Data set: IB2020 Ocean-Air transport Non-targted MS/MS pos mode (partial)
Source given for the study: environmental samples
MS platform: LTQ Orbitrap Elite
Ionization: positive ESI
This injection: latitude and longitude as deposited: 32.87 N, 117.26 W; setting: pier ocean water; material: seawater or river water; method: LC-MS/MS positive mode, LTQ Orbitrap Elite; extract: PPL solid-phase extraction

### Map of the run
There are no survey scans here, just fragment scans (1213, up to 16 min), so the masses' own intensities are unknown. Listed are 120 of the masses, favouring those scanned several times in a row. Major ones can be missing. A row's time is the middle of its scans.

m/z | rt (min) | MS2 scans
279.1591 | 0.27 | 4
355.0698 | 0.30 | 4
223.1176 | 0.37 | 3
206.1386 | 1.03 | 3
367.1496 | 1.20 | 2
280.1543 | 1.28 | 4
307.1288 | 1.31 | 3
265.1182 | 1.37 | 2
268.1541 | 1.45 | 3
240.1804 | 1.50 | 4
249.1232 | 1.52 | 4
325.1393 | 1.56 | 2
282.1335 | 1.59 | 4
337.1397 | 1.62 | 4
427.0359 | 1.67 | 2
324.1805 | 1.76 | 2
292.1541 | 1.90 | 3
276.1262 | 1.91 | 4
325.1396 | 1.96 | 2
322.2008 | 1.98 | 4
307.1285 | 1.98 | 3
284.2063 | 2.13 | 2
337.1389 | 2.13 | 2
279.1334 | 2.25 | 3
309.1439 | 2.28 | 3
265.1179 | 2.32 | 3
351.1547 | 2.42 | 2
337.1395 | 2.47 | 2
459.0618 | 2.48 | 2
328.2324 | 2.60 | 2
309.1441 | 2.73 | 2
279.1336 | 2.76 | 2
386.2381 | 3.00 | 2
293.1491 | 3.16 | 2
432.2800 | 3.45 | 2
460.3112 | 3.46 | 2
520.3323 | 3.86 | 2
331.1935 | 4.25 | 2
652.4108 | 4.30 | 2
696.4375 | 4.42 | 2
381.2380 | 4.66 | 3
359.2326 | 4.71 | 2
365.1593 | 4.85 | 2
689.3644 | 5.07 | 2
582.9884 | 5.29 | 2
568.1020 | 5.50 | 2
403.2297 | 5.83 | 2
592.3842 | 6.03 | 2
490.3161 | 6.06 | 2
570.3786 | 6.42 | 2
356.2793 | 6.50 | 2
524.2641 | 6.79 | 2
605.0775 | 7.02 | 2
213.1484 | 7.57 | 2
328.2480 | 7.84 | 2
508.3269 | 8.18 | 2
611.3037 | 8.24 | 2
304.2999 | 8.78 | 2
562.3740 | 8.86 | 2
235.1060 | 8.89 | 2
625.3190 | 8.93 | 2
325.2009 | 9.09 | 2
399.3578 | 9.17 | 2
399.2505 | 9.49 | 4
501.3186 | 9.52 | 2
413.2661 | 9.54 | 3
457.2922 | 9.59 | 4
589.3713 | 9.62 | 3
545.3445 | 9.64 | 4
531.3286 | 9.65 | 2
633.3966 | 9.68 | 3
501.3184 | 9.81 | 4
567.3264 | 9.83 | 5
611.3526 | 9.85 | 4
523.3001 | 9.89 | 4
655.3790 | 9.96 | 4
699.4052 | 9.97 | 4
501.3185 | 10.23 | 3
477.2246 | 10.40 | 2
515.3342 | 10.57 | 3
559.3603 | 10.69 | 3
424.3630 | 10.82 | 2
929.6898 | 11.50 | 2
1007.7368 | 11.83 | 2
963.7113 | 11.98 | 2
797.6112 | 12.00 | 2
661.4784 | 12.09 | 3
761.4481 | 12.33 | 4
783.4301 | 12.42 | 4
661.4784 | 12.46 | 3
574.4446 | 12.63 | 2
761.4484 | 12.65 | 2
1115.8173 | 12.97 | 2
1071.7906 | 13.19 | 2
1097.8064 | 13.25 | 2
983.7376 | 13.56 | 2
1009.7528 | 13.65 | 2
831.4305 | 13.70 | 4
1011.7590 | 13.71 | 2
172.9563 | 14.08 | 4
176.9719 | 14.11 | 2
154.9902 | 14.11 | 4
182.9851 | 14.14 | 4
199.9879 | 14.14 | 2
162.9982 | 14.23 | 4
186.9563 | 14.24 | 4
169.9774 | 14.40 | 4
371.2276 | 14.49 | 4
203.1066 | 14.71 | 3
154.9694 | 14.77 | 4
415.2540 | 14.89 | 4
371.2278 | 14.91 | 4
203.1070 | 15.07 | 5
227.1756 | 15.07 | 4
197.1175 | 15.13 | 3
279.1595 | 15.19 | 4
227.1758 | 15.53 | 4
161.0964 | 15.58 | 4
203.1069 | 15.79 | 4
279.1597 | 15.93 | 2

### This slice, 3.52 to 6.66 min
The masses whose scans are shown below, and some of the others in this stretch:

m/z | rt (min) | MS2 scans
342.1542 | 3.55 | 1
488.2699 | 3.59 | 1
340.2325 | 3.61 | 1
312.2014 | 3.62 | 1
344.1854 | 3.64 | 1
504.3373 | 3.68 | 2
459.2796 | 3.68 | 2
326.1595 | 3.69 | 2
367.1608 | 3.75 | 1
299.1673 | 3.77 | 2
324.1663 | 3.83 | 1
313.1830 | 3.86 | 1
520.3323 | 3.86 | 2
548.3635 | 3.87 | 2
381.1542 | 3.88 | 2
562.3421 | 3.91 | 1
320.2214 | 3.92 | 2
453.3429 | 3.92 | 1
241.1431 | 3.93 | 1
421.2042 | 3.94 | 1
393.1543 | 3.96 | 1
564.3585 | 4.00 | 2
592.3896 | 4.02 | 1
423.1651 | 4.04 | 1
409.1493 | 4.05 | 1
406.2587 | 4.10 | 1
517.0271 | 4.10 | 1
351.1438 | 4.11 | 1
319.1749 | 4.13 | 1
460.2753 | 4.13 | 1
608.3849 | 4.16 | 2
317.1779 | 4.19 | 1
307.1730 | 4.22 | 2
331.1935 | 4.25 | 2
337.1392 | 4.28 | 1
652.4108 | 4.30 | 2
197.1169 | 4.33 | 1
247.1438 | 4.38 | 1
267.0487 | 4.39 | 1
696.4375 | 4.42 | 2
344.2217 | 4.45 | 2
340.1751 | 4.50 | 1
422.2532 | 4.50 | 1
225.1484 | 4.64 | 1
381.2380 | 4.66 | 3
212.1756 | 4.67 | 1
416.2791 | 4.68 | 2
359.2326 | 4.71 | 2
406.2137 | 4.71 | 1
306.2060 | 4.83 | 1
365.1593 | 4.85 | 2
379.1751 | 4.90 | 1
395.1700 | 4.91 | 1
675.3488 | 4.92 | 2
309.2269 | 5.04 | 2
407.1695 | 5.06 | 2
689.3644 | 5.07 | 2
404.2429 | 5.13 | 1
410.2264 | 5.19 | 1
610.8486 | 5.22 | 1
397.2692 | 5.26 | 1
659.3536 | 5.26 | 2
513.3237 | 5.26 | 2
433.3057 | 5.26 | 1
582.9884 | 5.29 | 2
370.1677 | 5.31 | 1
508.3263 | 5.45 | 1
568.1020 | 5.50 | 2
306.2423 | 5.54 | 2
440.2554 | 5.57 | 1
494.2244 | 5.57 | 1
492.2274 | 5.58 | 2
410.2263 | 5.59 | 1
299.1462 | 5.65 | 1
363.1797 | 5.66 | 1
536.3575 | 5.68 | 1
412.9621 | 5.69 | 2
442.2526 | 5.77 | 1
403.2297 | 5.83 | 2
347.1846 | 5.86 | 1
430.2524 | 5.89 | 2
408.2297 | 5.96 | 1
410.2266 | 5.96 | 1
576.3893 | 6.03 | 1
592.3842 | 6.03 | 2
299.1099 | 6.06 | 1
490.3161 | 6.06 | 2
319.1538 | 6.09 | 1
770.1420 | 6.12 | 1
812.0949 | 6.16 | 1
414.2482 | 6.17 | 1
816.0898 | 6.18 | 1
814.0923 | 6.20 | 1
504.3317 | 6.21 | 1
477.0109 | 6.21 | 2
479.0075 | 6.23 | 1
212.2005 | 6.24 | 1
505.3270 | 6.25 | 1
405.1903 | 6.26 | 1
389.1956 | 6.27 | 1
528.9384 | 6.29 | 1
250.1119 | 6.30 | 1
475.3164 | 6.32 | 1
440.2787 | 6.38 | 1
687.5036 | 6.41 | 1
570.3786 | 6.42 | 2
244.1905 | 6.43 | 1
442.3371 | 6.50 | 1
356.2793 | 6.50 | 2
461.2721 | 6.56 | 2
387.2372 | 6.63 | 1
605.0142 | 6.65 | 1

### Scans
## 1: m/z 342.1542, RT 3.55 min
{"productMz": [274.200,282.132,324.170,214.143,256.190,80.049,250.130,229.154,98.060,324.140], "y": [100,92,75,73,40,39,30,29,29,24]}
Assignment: Composition C16H24NO7+; not identified further.
Assigned peaks: 80.049 C5H6N+; 98.060 C5H8NO+; 214.143 C11H20NO3+ (loss of C5H4O4); 282.132 C14H20NO5+ (loss of C2H4O2)

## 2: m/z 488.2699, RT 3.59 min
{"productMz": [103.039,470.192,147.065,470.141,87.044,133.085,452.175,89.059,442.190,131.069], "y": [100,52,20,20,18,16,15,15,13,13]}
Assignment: Best ion formula, uncertain: C20H42NO12+.
Assigned peaks: 87.044 C4H7O2+; 89.059 C4H9O2+; 103.039 C4H7O3+; 131.069 C6H11O3+; 133.085 C6H13O3+; 147.065 C6H11O4+

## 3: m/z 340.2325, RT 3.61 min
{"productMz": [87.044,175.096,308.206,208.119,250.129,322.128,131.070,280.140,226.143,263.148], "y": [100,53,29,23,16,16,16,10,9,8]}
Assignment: Best ion formula, uncertain: C15H34NO7+. This scan alone may not settle the call.
Assigned peaks: 87.044 C4H7O2+; 131.070 C6H11O3+; 175.096 C8H15O4+; 226.143 C12H20NO3+; 263.148 C12H23O6+; 308.206 C14H30NO6+ (loss of CH4O)

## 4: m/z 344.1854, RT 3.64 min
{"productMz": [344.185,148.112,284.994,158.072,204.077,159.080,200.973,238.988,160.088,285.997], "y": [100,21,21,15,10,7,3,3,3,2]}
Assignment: Candidate ion formulas, none certain: C20H26NO4+ 0.90. Under C20H26NO4+: fragments: 159.080 C11H11O+, 148.112 C10H14N+.

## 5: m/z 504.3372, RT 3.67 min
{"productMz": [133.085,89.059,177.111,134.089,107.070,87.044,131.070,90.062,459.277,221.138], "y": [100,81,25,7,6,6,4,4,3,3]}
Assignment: Tentatively CCOCCOCCOCCOCCOCCOCCOCCOCCOCCOCCO (C22H46O11, [M+NH4]+). Class: Organooxygen compounds.
Assigned peaks: 87.044 C4H7O2+; 89.059 C4H9O2+; 107.070 C4H11O3+; 133.085 C6H13O3+; 177.111 C8H17O4+
Structure candidates for C22H46O11 [M+NH4]+, most likely first: CCOCCOCCOCCOCCOCCOCCOCCOCCOCCOCCO 0.64; OCCOCCOCCOCCOCCCCOCCOCCOCCOCCOCCO 0.03; something else 0.33

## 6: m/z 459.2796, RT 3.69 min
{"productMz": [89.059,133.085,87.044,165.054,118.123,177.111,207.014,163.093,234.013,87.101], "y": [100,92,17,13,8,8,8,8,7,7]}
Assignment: [M+H]+ of C20H42O11, probably decaethylene glycol, OCCOCCOCCOCCOCCOCCOCCOCCOCCOCCO. This scan alone may not settle the call.
Assigned peaks: 87.044 C4H7O2+; 89.059 C4H9O2+; 133.085 C6H13O3+; 165.054 C9H9O3+; 177.111 C8H17O4+
Structure candidates for C20H42O11 [M+H]+, most likely first: decaethylene glycol, OCCOCCOCCOCCOCCOCCOCCOCCOCCOCCO 0.77; something else 0.23

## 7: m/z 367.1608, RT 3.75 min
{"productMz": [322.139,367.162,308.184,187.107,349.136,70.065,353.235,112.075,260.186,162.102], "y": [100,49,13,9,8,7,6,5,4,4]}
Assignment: Precursor loses CH3NO to 322.139. By mass alone: 112.075 C6H10NO+, 70.065 C4H8N+. Candidate ion formulas, none certain: C16H23N4O6+ 0.47.

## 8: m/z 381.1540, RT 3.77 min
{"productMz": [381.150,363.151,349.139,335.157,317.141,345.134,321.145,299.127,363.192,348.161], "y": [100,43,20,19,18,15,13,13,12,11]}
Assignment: No confident match or formula.

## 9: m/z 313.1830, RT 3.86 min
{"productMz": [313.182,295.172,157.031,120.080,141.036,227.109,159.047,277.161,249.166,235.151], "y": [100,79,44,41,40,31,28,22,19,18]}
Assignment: Precursor loses H2O to 295.172, 2 H2O to 277.161, CH2O2 + H2O to 249.166.

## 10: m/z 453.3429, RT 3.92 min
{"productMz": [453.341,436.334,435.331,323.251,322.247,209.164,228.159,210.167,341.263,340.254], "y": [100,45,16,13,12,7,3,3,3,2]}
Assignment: Best ion formula, uncertain: C24H45N4O4+. Another ion of the same compound would help confirm this.

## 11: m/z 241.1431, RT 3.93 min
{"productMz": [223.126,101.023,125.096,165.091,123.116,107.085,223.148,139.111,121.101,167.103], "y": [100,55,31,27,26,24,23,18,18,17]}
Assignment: By mass alone: 165.091 C10H13O2+, 139.111 C9H15O+, 125.096 C8H13O+, 123.116 C9H15+, 121.101 C9H13+, 107.085 C8H11+, 101.023 C4H5O3+.

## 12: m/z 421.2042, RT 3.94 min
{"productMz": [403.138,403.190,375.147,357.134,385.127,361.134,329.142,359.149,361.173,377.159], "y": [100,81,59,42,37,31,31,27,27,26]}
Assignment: Likely metal adduct ion.

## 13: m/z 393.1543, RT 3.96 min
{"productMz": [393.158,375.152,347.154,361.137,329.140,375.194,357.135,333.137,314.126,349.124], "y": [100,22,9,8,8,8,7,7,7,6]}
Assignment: No confident match or formula.

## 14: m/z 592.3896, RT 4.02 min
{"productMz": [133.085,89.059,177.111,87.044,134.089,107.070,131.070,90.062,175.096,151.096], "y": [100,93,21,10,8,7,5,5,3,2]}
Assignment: Ion C26H58NO13+, likely [M+NH4]+ of C26H54O13; structure open. Class: Organooxygen compounds.
Assigned peaks: 87.044 C4H7O2+; 89.059 C4H9O2+; 107.070 C4H11O3+; 131.070 C6H11O3+; 133.085 C6H13O3+; 177.111 C8H17O4+
Structure candidates for C26H54O13 [M+NH4]+, most likely first: CCOCCOCCOCCOCCOCCOCCOCCOCCOCCOCCOCCOCCO 0.43; OCCOCCOCCOCCOCCOCCCCOCCOCCOCCOCCOCCOCCO 0.05; something else 0.52

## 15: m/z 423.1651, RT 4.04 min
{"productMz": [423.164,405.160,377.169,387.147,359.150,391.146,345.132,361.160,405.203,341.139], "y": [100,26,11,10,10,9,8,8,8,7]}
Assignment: Best ion formula, uncertain: C21H27O9+. This spectrum alone may not be enough to confirm it.

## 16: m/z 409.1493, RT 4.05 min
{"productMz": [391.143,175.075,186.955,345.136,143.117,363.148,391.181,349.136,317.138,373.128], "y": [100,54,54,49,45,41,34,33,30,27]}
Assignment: By mass alone: 143.117 C7H15N2O+.

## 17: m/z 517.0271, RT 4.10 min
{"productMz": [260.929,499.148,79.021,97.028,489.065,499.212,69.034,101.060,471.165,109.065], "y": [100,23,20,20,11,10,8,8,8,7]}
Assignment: By mass alone: 109.065 C7H9O+, 101.060 C5H9O2+, 97.028 C5H5O2+, 69.034 C4H5O+.

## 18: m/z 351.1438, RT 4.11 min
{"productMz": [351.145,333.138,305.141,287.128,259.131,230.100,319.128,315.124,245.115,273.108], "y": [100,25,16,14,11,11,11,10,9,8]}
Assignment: Precursor loses CH2O2 + H2O to 287.128.

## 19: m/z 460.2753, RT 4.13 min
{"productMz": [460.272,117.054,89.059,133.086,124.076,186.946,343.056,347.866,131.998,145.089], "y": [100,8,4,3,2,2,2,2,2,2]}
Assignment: Best ion formula, uncertain: C19H42NO11+.

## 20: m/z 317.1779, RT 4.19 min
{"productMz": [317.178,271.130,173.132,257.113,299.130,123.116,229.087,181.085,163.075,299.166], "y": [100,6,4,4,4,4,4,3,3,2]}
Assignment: Precursor loses H2O to 299.166. By mass alone: 173.132 C13H17+, 123.116 C9H15+.

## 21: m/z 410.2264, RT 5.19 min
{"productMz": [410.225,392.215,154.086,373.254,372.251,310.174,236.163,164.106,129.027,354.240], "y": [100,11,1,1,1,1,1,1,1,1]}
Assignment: Precursor loses H2O to 392.215. By mass alone: 164.106 C10H14NO+, 154.086 C8H12NO2+.

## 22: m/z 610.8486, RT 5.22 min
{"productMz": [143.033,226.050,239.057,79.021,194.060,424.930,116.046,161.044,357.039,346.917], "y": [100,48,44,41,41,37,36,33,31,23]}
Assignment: By mass alone: 161.044 C6H9O5+, 143.033 C6H7O4+.

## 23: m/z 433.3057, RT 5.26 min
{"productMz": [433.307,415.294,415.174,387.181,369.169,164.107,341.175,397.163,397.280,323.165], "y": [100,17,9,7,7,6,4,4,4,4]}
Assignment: Precursor loses H2O to 415.294. By mass alone: 164.107 C10H14NO+.

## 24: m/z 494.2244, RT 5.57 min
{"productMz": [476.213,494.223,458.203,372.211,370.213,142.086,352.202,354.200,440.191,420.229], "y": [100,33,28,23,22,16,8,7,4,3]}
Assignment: Precursor loses H2O to 476.213, 2 H2O to 458.203. By mass alone: 142.086 C7H12NO2+.

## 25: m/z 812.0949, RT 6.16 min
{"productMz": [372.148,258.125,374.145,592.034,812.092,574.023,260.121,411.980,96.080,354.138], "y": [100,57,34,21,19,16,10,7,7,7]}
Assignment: By mass alone: 96.080 C6H10N+.

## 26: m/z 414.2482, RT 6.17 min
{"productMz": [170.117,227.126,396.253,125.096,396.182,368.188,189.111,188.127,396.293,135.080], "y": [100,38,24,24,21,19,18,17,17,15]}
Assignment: Best ion formula, uncertain: C21H36NO7+. This scan alone may not settle the call.
Assigned peaks: 125.096 C8H13O+; 135.080 C9H11O+; 170.117 C9H16NO2+; 188.127 C9H18NO3+; 189.111 C9H17O4+; 227.126 C12H19O4+ (loss of C9H17NO3)

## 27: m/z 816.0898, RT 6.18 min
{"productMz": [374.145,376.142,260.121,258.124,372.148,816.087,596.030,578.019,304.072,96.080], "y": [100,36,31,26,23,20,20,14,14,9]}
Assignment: By mass alone: 96.080 C6H10N+.

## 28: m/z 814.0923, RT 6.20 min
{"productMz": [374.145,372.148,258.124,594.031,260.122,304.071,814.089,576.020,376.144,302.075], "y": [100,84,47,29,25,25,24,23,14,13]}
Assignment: Unassigned.

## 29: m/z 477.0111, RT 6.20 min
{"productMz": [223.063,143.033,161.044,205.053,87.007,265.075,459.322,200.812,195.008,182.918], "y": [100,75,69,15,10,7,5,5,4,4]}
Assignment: By mass alone: 161.044 C6H9O5+, 143.033 C6H7O4+, 87.007 C3H3O3+.

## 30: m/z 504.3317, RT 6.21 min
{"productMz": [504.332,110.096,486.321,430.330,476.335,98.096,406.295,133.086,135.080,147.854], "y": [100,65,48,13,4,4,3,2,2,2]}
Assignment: Ion C29H46NO6+, likely [M+H]+ of C29H45NO6; structure open.
Assigned peaks: 98.096 C6H12N+; 110.096 C7H12N+; 430.330 C27H44NO3+ (loss of C2H2O3); 476.335 C28H46NO5+ (loss of CO); 504.332 C29H46NO6+ precursor

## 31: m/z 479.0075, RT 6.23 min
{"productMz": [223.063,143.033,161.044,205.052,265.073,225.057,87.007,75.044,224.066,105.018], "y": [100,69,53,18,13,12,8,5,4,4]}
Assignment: By mass alone: 161.044 C6H9O5+, 143.033 C6H7O4+, 87.007 C3H3O3+, 75.044 C3H7O2+.

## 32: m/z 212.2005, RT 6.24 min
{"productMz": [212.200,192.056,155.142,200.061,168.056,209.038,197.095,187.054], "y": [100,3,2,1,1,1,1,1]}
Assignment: Best ion formula, uncertain: C13H26NO+. This spectrum alone may not be enough to confirm it.

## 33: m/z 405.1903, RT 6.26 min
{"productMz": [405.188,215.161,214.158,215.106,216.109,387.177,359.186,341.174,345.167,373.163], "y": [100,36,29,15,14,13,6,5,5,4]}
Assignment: Ion C22H29O7+, likely [M+H]+ of C22H28O7; structure open.

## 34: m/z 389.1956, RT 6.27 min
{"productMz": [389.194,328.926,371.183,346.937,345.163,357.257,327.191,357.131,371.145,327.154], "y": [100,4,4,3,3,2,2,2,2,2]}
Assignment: Ion C22H29O6+, likely [M+H]+ of C22H28O6; structure open.

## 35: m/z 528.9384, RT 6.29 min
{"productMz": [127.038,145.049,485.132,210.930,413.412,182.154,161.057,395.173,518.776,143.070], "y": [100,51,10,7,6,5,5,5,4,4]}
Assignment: By mass alone: 145.049 C6H9O4+, 127.038 C6H7O3+.

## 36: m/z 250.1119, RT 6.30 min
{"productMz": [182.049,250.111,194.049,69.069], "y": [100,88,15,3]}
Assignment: Tentatively N-(3-methylbut-2-enyl)-2-methylsulfanyl-7H-purin-6-amine, CSc1nc(NCC=C(C)C)c2[nH]cnc2n1 (C11H15N5S, [M+H]+).
Assigned peaks: 182.049 C6H8N5S+ (loss of C5H8); 194.049 C7H8N5S+ (loss of C4H8); 250.111 C11H16N5S+ precursor
Structure candidates for C11H15N5S [M+H]+, most likely first: N-(3-methylbut-2-enyl)-2-methylsulfanyl-7H-purin-6-amine, CSc1nc(NCC=C(C)C)c2[nH]cnc2n1 0.62; something else 0.38

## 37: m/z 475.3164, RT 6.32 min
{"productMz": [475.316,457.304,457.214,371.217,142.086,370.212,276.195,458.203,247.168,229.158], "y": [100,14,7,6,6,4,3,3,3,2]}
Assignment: Composition C27H43N2O5+; not identified further. This scan alone may not settle the call.
Assigned peaks: 142.086 C7H12NO2+; 229.158 C16H21O+; 247.168 C16H23O2+; 276.195 C17H26NO2+ (loss of C10H17NO3); 370.212 C23H30O4+•; 457.304 C27H41N2O4+ (loss of H2O); 475.316 C27H43N2O5+ precursor

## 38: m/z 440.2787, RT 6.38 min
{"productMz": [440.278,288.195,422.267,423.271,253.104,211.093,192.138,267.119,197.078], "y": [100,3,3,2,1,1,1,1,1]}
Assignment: Best ion formula, uncertain: C27H38NO4+.
Assigned peaks: 192.138 C12H18NO+; 288.195 C18H26NO2+ (loss of C9H12O2); 422.267 C27H36NO3+ (loss of H2O); 440.278 C27H38NO4+ precursor

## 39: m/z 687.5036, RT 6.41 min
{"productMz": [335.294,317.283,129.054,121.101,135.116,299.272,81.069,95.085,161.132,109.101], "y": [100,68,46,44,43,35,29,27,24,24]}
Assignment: Candidate ion formulas, none certain: C38H71O10+ 0.85. If right, neutral C38H70O10, [M+H]+. Under C38H71O10+: fragments: 335.294 C22H39O2+, 317.283 C22H37O+, 299.272 C22H35+, 161.132 C12H17+, 135.116 C10H15+, 129.054 C6H9O3+, 121.101 C9H13+, 109.101 C8H13+, 95.085 C7H11+, 81.069 C6H9+.

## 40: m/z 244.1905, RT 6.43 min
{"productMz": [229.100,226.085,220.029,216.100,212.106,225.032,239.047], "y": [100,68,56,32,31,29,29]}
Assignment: Composition C13H26NO3+; not identified further. This scan alone may not settle the call.

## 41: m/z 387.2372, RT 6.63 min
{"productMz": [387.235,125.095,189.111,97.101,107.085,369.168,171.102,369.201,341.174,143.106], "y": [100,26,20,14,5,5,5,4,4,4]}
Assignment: Best ion formula, uncertain: C20H35O7+.
Assigned peaks: 97.101 C7H13+; 107.085 C8H11+; 125.095 C8H13O+; 143.106 C8H15O2+; 189.111 C9H17O4+ (loss of C11H18O3); 387.235 C20H35O7+ precursor

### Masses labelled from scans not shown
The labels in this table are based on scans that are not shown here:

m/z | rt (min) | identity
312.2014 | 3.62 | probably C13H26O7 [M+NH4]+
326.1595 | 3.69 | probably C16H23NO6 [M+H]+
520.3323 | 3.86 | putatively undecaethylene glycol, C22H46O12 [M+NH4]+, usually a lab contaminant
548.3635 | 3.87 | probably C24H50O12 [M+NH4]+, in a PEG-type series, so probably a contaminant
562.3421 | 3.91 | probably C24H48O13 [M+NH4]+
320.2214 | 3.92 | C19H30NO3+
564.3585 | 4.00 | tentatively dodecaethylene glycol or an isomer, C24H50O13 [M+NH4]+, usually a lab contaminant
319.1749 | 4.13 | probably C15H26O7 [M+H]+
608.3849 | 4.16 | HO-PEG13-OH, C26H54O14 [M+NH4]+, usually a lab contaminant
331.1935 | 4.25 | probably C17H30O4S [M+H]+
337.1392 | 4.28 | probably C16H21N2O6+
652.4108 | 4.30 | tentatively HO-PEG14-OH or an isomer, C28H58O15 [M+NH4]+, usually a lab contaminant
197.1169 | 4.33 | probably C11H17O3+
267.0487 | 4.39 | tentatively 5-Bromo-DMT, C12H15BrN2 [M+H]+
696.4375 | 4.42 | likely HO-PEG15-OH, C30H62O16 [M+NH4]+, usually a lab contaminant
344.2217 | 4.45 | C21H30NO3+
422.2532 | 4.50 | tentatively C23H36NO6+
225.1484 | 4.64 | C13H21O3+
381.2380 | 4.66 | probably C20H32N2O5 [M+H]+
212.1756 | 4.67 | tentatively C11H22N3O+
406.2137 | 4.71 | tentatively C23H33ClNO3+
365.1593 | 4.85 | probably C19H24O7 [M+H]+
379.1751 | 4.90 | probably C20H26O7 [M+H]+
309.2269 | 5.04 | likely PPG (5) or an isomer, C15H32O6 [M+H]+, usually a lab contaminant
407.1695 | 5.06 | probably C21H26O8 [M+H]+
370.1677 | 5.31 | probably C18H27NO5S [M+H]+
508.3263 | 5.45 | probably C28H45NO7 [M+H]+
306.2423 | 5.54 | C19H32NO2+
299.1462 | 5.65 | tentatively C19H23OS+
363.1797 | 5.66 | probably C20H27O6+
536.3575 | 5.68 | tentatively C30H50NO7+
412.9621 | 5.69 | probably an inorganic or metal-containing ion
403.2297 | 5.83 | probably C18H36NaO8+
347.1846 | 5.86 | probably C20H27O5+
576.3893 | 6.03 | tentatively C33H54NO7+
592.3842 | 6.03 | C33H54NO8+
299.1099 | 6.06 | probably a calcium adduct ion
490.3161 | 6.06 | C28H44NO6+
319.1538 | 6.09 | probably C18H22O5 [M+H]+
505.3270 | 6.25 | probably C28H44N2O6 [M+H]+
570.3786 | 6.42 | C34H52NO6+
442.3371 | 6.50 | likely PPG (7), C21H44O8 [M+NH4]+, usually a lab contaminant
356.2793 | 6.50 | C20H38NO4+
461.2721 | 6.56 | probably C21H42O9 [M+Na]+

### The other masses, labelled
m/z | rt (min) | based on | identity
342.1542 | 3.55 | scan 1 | C16H24NO7+
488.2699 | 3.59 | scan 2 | tentatively C20H42NO12+
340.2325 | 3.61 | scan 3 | tentatively C15H34NO7+
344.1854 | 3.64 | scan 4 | unknown
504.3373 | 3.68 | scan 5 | tentatively CCOCCOCCOCCOCCOCCOCCOCCOCCOCCOCCO, C22H46O11 [M+NH4]+, usually a lab contaminant
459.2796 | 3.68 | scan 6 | likely decaethylene glycol, C20H42O11 [M+H]+, usually a lab contaminant
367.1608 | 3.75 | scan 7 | unknown
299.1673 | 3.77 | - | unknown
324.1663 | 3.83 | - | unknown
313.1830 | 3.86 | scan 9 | unknown
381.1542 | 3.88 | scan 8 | unknown
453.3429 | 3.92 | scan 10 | tentatively C24H45N4O4+
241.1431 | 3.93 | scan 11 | unknown
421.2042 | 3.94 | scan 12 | probably a metal adduct ion
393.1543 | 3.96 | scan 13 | unknown
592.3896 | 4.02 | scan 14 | probably C26H54O13 [M+NH4]+, in a PEG-type series, so probably a contaminant
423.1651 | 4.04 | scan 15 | tentatively C21H27O9+
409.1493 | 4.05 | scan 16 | unknown
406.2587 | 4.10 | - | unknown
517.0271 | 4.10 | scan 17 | unknown
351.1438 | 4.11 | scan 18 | unknown
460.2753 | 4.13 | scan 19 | tentatively C19H42NO11+
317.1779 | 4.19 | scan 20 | unknown
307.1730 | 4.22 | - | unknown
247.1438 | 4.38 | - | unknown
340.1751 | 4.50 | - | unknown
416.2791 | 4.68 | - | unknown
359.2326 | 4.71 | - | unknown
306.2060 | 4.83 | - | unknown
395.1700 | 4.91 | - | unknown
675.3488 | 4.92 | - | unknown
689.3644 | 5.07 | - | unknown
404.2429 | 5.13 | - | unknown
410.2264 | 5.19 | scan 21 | unknown
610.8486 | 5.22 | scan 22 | unknown
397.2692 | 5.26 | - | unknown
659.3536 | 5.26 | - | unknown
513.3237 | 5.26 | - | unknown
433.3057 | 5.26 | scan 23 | unknown
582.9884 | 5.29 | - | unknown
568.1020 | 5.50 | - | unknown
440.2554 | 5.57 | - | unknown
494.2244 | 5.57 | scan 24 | unknown
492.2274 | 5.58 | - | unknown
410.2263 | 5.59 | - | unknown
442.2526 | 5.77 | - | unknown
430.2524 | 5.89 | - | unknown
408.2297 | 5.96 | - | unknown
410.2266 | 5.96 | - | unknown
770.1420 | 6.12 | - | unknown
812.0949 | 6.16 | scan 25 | unknown
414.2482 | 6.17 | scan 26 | tentatively C21H36NO7+
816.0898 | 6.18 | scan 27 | unknown
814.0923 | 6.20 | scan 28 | unknown
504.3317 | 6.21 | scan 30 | probably C29H45NO6 [M+H]+
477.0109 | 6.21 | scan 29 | unknown
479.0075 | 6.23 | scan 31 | unknown
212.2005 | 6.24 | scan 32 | tentatively C13H26NO+
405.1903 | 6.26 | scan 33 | probably C22H28O7 [M+H]+
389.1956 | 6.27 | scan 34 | probably C22H28O6 [M+H]+
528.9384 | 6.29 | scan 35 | unknown
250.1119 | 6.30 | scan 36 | tentatively N-(3-methylbut-2-enyl)-2-methylsulfanyl-7H-purin-6-amine, C11H15N5S [M+H]+
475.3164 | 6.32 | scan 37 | probably C27H43N2O5+
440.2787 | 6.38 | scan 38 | tentatively C27H38NO4+
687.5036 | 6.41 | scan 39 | unknown
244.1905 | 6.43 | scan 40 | probably C13H26NO3+
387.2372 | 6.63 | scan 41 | tentatively C20H35O7+
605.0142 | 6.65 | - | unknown